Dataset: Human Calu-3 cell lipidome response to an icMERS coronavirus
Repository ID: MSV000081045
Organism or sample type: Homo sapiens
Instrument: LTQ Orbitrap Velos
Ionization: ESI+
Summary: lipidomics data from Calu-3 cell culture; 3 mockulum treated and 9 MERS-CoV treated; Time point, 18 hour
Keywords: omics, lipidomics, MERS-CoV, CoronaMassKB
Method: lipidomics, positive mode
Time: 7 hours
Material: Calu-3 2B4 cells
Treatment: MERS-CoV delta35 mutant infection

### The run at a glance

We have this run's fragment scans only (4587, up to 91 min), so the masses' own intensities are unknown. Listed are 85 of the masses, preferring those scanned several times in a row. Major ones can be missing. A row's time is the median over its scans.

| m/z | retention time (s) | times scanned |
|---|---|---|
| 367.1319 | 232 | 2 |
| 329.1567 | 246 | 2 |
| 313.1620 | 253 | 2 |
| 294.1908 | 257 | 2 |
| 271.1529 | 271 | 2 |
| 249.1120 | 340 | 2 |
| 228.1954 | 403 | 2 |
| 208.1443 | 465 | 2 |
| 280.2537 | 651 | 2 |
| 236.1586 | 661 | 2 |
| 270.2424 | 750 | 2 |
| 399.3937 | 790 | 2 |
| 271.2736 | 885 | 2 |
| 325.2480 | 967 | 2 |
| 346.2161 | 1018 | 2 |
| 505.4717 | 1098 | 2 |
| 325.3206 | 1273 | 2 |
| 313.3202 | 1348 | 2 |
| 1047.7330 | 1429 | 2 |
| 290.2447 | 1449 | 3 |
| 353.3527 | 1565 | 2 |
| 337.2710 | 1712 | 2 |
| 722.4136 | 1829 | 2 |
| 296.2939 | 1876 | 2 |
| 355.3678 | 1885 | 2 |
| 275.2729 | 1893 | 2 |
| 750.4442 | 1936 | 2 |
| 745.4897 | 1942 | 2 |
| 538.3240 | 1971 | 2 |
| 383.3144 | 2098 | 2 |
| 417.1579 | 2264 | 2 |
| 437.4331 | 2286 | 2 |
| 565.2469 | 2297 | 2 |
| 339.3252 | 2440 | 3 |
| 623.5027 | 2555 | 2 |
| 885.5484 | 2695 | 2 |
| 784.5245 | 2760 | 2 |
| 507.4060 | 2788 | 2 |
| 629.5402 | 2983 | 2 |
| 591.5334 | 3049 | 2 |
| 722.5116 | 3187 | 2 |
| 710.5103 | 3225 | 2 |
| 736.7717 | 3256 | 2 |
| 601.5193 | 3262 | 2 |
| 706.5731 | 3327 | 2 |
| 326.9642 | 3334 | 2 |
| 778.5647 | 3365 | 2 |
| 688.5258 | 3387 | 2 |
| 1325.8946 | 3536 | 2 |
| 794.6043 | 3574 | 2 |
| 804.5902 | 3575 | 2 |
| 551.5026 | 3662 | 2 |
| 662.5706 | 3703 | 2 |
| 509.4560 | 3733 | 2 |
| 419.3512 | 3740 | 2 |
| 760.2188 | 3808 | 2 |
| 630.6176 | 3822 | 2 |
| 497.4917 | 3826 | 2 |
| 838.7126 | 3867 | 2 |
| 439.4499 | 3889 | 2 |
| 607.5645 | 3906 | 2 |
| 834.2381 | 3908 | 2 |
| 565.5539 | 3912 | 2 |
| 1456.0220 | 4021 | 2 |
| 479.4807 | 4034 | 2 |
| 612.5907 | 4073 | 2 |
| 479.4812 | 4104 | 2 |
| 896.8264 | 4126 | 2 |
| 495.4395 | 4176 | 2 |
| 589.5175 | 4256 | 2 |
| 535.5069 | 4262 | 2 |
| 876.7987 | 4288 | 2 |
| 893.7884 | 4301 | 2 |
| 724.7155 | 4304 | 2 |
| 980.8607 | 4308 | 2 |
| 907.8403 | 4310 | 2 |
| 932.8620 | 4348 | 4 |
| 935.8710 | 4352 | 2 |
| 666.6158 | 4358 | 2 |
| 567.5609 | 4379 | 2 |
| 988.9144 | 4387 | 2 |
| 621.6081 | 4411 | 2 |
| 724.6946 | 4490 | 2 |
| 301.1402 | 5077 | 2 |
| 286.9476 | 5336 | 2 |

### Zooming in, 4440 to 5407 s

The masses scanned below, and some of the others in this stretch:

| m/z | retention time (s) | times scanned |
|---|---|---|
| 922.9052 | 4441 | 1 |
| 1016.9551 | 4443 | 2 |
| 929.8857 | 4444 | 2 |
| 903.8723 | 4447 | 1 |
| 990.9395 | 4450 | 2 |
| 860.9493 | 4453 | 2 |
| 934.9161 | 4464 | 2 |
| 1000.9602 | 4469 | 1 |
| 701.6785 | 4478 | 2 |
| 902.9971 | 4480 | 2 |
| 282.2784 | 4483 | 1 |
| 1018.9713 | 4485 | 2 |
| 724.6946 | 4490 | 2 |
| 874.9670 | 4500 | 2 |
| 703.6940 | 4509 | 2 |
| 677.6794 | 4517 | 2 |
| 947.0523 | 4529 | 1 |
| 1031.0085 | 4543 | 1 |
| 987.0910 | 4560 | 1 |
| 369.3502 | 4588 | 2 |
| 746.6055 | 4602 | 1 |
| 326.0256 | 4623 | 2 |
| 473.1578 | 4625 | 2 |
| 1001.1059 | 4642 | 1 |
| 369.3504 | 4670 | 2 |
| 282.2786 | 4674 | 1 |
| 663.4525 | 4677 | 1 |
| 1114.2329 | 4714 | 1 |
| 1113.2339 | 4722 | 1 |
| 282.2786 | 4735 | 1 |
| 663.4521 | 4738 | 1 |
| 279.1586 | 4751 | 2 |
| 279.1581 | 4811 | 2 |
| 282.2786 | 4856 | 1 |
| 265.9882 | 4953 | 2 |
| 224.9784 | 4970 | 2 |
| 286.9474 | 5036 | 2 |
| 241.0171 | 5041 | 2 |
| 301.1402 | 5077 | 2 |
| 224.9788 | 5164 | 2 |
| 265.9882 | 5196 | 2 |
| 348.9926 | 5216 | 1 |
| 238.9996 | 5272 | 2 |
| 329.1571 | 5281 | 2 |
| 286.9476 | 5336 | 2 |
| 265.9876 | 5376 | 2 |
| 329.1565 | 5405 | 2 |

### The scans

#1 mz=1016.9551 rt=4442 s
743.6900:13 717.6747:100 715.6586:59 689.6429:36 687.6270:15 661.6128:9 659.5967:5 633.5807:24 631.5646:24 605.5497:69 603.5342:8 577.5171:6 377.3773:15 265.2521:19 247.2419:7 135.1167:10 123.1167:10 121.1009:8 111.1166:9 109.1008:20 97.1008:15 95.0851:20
Lipid: TG 62:2 (C65H122O6, [M+NH4]+).
Peak assignments:
95.0851 C7H11+
97.1008 C7H13+
109.1008 C8H13+
111.1166 C8H15+
121.1009 C9H13+
123.1167 C9H15+
135.1167 C10H15+
247.2419 C18H31+
265.2521 C18H33O+
377.3773 C26H49O+
577.5171 C37H69O4+
603.5342 C39H71O4+
605.5497 C39H73O4+
631.5646 C41H75O4+
633.5807 C41H77O4+
659.5967 C43H79O4+
661.6128 C43H81O4+
687.6270 C45H83O4+
689.6429 C45H85O4+
715.6586 C47H87O4+
717.6747 C47H89O4+
743.6900 C49H91O4+

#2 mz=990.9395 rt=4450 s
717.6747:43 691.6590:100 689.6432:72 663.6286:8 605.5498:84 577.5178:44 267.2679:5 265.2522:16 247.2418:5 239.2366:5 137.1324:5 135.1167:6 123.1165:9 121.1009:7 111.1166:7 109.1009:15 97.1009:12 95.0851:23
triacylglycerol; TG 60:1; C63H120O6; [M+NH4]+. Only the total of carbons and double bonds is known.
Peak assignments:
95.0851 C7H11+
97.1009 C7H13+
109.1009 C8H13+
111.1166 C8H15+
121.1009 C9H13+
123.1165 C9H15+
135.1167 C10H15+
137.1324 C10H17+
239.2366 C16H31O+
247.2418 C18H31+
265.2522 C18H33O+
267.2679 C18H35O+
577.5178 C37H69O4+
605.5498 C39H73O4+
663.6286 C43H83O4+
689.6432 C45H85O4+
691.6590 C45H87O4+
717.6747 C47H89O4+

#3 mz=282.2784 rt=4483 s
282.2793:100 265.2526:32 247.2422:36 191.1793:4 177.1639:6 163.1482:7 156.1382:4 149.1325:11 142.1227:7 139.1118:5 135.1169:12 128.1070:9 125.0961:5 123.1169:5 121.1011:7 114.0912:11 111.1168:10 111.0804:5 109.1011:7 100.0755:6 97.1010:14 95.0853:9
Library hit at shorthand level: FA 18:1 amide | C18H35NO | [M+H]+. Compound class: fatty acid amide.
Peak assignments:
95.0853 C7H11+
97.1010 C7H13+
100.0755 C5H10NO+
109.1011 C8H13+
111.0804 C7H11O+
111.1168 C8H15+
114.0912 C6H12NO+
121.1011 C9H13+
123.1169 C9H15+
125.0961 C8H13O+
128.1070 C7H14NO+
135.1169 C10H15+
139.1118 C9H15O+
142.1227 C8H16NO+
149.1325 C11H17+
156.1382 C9H18NO+
247.2422 C18H31+ loss of H2O + NH3
265.2526 C18H33O+ loss of NH3
282.2793 precursor

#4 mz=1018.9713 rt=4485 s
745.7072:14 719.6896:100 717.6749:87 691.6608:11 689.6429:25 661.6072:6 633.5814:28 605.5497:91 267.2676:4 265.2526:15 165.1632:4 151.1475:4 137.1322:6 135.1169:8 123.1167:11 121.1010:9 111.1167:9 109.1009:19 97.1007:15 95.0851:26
[M+NH4]+ of TG 62:1, C65H124O6 (rule-based lipid annotation).
Peak assignments:
95.0851 C7H11+
97.1007 C7H13+
109.1009 C8H13+
111.1167 C8H15+
121.1010 C9H13+
123.1167 C9H15+
135.1169 C10H15+
137.1322 C10H17+
151.1475 C11H19+
165.1632 C12H21+
265.2526 C18H33O+
267.2676 C18H35O+
605.5497 C39H73O4+
633.5814 C41H77O4+
689.6429 C45H85O4+
691.6608 C45H87O4+
717.6749 C47H89O4+
719.6896 C47H91O4+
745.7072 C49H93O4+

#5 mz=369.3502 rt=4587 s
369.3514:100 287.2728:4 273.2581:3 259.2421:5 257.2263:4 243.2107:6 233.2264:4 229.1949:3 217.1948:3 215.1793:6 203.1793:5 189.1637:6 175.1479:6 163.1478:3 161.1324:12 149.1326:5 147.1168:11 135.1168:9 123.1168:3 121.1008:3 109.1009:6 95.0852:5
Ion formula C27H45+; adduct and structure open. Class: Steroids and steroid derivatives.
Peak assignments:
95.0852 C7H11+
109.1009 C8H13+
121.1008 C9H13+
123.1168 C9H15+
135.1168 C10H15+
147.1168 C11H15+
149.1326 C11H17+
161.1324 C12H17+
163.1478 C12H19+
175.1479 C13H19+
189.1637 C14H21+
203.1793 C15H23+
215.1793 C16H23+
217.1948 C16H25+
229.1949 C17H25+
233.2264 C17H29+
243.2107 C18H27+
257.2263 C19H29+
259.2421 C19H31+
273.2581 C20H33+ loss of C7H12
287.2728 C21H35+ loss of C6H10
369.3514 precursor

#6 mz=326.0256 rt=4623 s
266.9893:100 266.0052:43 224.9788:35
Formula C12H11N3O4S2 ([M+H]+), rings plus double bonds: 9. No structure assigned.
Peak assignments:
224.9788 C8H5N2O2S2+
266.0052 C10H8N3O2S2+ loss of C2H4O2
266.9893 C10H7N2O3S2+ loss of C2H5NO

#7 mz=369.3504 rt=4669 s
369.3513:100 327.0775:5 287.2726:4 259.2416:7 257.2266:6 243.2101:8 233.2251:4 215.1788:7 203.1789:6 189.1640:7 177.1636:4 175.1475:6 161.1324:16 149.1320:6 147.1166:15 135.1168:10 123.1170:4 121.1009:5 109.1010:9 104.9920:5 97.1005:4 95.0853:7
Ion formula C27H45+; adduct and structure open. Class: Steroids and steroid derivatives.
Peak assignments:
95.0853 C7H11+
97.1005 C7H13+
109.1010 C8H13+
121.1009 C9H13+
123.1170 C9H15+
135.1168 C10H15+
147.1166 C11H15+
149.1320 C11H17+
161.1324 C12H17+
175.1475 C13H19+
177.1636 C13H21+
189.1640 C14H21+
203.1789 C15H23+
215.1788 C16H23+
243.2101 C18H27+
257.2266 C19H29+
259.2416 C19H31+
287.2726 C21H35+ loss of C6H10
369.3513 precursor

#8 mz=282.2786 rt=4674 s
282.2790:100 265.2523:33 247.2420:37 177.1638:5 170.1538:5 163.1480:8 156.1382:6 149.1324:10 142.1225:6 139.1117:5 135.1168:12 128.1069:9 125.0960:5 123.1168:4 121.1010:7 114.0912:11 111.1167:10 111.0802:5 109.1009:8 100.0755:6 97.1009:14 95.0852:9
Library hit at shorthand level: FA 18:1 amide | C18H35NO | [M+H]+. Double-bond position and branching are not determined. Compound class: fatty acid amide.
Peak assignments:
95.0852 C7H11+
97.1009 C7H13+
100.0755 C5H10NO+
109.1009 C8H13+
111.0802 C7H11O+
111.1167 C8H15+
114.0912 C6H12NO+
121.1010 C9H13+
123.1168 C9H15+
125.0960 C8H13O+
128.1069 C7H14NO+
135.1168 C10H15+
139.1117 C9H15O+
142.1225 C8H16NO+
149.1324 C11H17+
156.1382 C9H18NO+
170.1538 C10H20NO+
247.2420 C18H31+ loss of H2O + NH3
265.2523 C18H33O+ loss of NH3
282.2790 precursor

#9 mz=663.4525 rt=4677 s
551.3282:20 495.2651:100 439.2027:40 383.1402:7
Neutral formula C42H63O4P ([M+H]+); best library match Tris(2,4-di-tert-butylphenyl)phosphate, SMILES CC(C)(C)c1ccc(OP(=O)(Oc2ccc(C(C)(C)C)cc2C(C)(C)C)Oc2ccc(C(C)(C)C)cc2C(C)(C)C)c(C(C)(C)C)c1. Class: Organic phosphoric acids and derivatives.
Peak assignments:
383.1402 C22H24O4P+
439.2027 C26H32O4P+
495.2651 C30H40O4P+
551.3282 C34H48O4P+

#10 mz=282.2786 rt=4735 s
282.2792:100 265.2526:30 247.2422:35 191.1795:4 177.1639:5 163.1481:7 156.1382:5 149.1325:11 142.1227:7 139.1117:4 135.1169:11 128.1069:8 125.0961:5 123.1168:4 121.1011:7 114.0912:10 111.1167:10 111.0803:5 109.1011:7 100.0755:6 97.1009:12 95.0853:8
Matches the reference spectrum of FA 18:1 amide: C18H35NO, ion [M+H]+. Belongs to fatty acid amide.
Peak assignments:
95.0853 C7H11+
97.1009 C7H13+
100.0755 C5H10NO+
109.1011 C8H13+
111.0803 C7H11O+
111.1167 C8H15+
114.0912 C6H12NO+
121.1011 C9H13+
123.1168 C9H15+
125.0961 C8H13O+
128.1069 C7H14NO+
135.1169 C10H15+
139.1117 C9H15O+
142.1227 C8H16NO+
149.1325 C11H17+
156.1382 C9H18NO+
247.2422 C18H31+ loss of H2O + NH3
265.2526 C18H33O+ loss of NH3
282.2792 precursor

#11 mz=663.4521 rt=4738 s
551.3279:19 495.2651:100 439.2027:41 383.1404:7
C42H63O4P, seen as [M+H]+. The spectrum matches Tris(2,4-di-tert-butylphenyl)phosphate, CC(C)(C)c1ccc(OP(=O)(Oc2ccc(C(C)(C)C)cc2C(C)(C)C)Oc2ccc(C(C)(C)C)cc2C(C)(C)C)c(C(C)(C)C)c1 (MSI level 2). Class: Organic acids and derivatives > Organic phosphoric acids and derivatives.
Peak assignments:
383.1404 C22H24O4P+
439.2027 C26H32O4P+
495.2651 C30H40O4P+
551.3279 C34H48O4P+

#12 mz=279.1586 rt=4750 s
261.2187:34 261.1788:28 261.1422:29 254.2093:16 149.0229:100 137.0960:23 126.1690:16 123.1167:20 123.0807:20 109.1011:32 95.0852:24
C16H23O4+; most likely C16H22O4 as [M+H]+. No structure assigned. Class: Benzene and substituted derivatives.
Peak assignments:
95.0852 C7H11+
109.1011 C8H13+
123.0807 C8H11O+
123.1167 C9H15+
137.0960 C9H13O+
149.0229 C8H5O3+

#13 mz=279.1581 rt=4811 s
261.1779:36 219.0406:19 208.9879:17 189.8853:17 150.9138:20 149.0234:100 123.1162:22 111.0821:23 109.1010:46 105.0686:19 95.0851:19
C16H23O4+; most likely C16H22O4 as [M+H]+. No structure assigned. Class: Benzene and substituted derivatives.
Peak assignments:
95.0851 C7H11+
109.1010 C8H13+
123.1162 C9H15+
149.0234 C8H5O3+
Candidates for C16H22O4 [M+H]+, with the chance of each:
Dibutyl phthalate, CCCCOC(=O)c1ccccc1C(=O)OCCCC: 0.30
Octyl hydrogen phthalate, CCCCCCCCOC(=O)c1ccccc1C(=O)O: 0.03
none of these: 0.67

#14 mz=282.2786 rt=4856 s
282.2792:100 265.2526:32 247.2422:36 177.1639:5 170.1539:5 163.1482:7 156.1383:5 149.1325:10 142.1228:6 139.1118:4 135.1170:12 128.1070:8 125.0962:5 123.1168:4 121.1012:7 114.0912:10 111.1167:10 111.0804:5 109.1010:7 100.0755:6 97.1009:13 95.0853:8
FA 18:1 amide, C18H35NO, [M+H]+ (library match). (fatty acid amide).
Peak assignments:
95.0853 C7H11+
97.1009 C7H13+
100.0755 C5H10NO+
109.1010 C8H13+
111.0804 C7H11O+
111.1167 C8H15+
114.0912 C6H12NO+
121.1012 C9H13+
123.1168 C9H15+
125.0962 C8H13O+
128.1070 C7H14NO+
135.1170 C10H15+
139.1118 C9H15O+
142.1228 C8H16NO+
149.1325 C11H17+
156.1383 C9H18NO+
170.1539 C10H20NO+
247.2422 C18H31+ loss of H2O + NH3
265.2526 C18H33O+ loss of NH3
282.2792 precursor

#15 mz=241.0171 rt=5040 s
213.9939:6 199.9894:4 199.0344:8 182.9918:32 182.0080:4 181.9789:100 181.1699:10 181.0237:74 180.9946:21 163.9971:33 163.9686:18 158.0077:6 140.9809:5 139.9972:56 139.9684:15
Reads as calcium adduct ion (CaC4H13N2O5S+).

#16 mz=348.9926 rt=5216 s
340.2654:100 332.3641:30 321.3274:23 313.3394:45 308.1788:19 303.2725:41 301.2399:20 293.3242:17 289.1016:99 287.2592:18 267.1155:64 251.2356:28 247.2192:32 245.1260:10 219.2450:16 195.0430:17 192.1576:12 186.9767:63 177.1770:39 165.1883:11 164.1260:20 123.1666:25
Best ion formula, uncertain: C15H10O6PS+. Much of the strong signal is not assigned to this ion.

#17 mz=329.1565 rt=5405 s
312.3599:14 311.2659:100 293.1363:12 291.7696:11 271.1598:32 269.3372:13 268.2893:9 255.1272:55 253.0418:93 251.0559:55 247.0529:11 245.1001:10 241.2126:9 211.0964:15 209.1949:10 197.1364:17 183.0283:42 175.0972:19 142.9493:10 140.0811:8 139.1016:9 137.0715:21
Neutral losses: 2 H2O to 293.1363. Low-mass fragments fit 140.0811 C6H10N3O+. Formula: undetermined. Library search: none.

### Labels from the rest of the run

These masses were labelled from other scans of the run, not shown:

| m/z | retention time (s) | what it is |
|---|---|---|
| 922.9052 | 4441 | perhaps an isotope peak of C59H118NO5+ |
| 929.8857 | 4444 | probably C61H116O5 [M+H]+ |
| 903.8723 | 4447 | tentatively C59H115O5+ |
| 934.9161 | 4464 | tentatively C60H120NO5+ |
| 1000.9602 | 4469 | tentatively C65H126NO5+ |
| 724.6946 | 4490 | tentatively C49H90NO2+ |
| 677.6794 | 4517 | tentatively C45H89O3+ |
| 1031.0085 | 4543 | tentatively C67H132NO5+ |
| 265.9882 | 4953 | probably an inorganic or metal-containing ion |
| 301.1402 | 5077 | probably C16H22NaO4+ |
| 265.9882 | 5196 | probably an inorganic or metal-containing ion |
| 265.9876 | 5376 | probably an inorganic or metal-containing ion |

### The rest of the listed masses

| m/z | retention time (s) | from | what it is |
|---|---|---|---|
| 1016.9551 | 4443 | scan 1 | TG 62:2, C65H122O6 [M+NH4]+ |
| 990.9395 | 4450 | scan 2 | TG 60:1, C63H120O6 [M+NH4]+ |
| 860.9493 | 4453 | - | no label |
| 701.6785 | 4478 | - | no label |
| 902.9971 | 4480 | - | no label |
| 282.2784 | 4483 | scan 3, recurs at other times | putatively FA 18:1 amide, C18H35NO [M+H]+, usually a lab contaminant (perhaps background, or a peak's tail) |
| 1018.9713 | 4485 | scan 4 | TG 62:1, C65H124O6 [M+NH4]+ |
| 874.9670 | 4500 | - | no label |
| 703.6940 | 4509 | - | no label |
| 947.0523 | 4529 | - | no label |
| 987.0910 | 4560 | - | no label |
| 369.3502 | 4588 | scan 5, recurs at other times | C27H45+ (perhaps background, or a peak's tail) |
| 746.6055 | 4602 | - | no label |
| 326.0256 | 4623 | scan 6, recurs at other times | probably C12H11N3O4S2 [M+H]+ (perhaps background, or a peak's tail) |
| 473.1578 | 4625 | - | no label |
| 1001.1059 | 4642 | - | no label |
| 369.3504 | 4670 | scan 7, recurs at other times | C27H45+ (perhaps background, or a peak's tail) |
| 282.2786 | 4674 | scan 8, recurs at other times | putatively FA 18:1 amide, C18H35NO [M+H]+, usually a lab contaminant (perhaps background, or a peak's tail) |
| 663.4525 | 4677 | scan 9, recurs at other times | putatively Tris(2,4-di-tert-butylphenyl)phosphate, C42H63O4P [M+H]+, usually a lab contaminant (perhaps background, or a peak's tail) |
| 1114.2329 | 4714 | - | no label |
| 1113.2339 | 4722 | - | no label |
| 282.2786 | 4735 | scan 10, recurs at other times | putatively FA 18:1 amide, C18H35NO [M+H]+, usually a lab contaminant (perhaps background, or a peak's tail) |
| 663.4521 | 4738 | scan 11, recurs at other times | putatively Tris(2,4-di-tert-butylphenyl)phosphate, C42H63O4P [M+H]+, usually a lab contaminant (perhaps background, or a peak's tail) |
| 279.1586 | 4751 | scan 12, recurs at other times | probably C16H22O4 [M+H]+ (perhaps background, or a peak's tail) |
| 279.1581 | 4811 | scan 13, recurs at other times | probably C16H22O4 [M+H]+ (perhaps background, or a peak's tail) |
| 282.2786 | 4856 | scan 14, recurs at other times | putatively FA 18:1 amide, C18H35NO [M+H]+, usually a lab contaminant (perhaps background, or a peak's tail) |
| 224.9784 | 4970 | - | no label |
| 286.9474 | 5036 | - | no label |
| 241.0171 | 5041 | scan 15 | probably a calcium adduct ion |
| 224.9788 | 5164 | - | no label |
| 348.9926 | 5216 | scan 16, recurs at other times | tentatively C15H10O6PS+ (the spectrum may be mixed) (perhaps background, or a peak's tail) |
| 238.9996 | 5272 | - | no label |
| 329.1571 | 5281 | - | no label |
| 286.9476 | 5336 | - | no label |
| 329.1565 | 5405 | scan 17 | no label |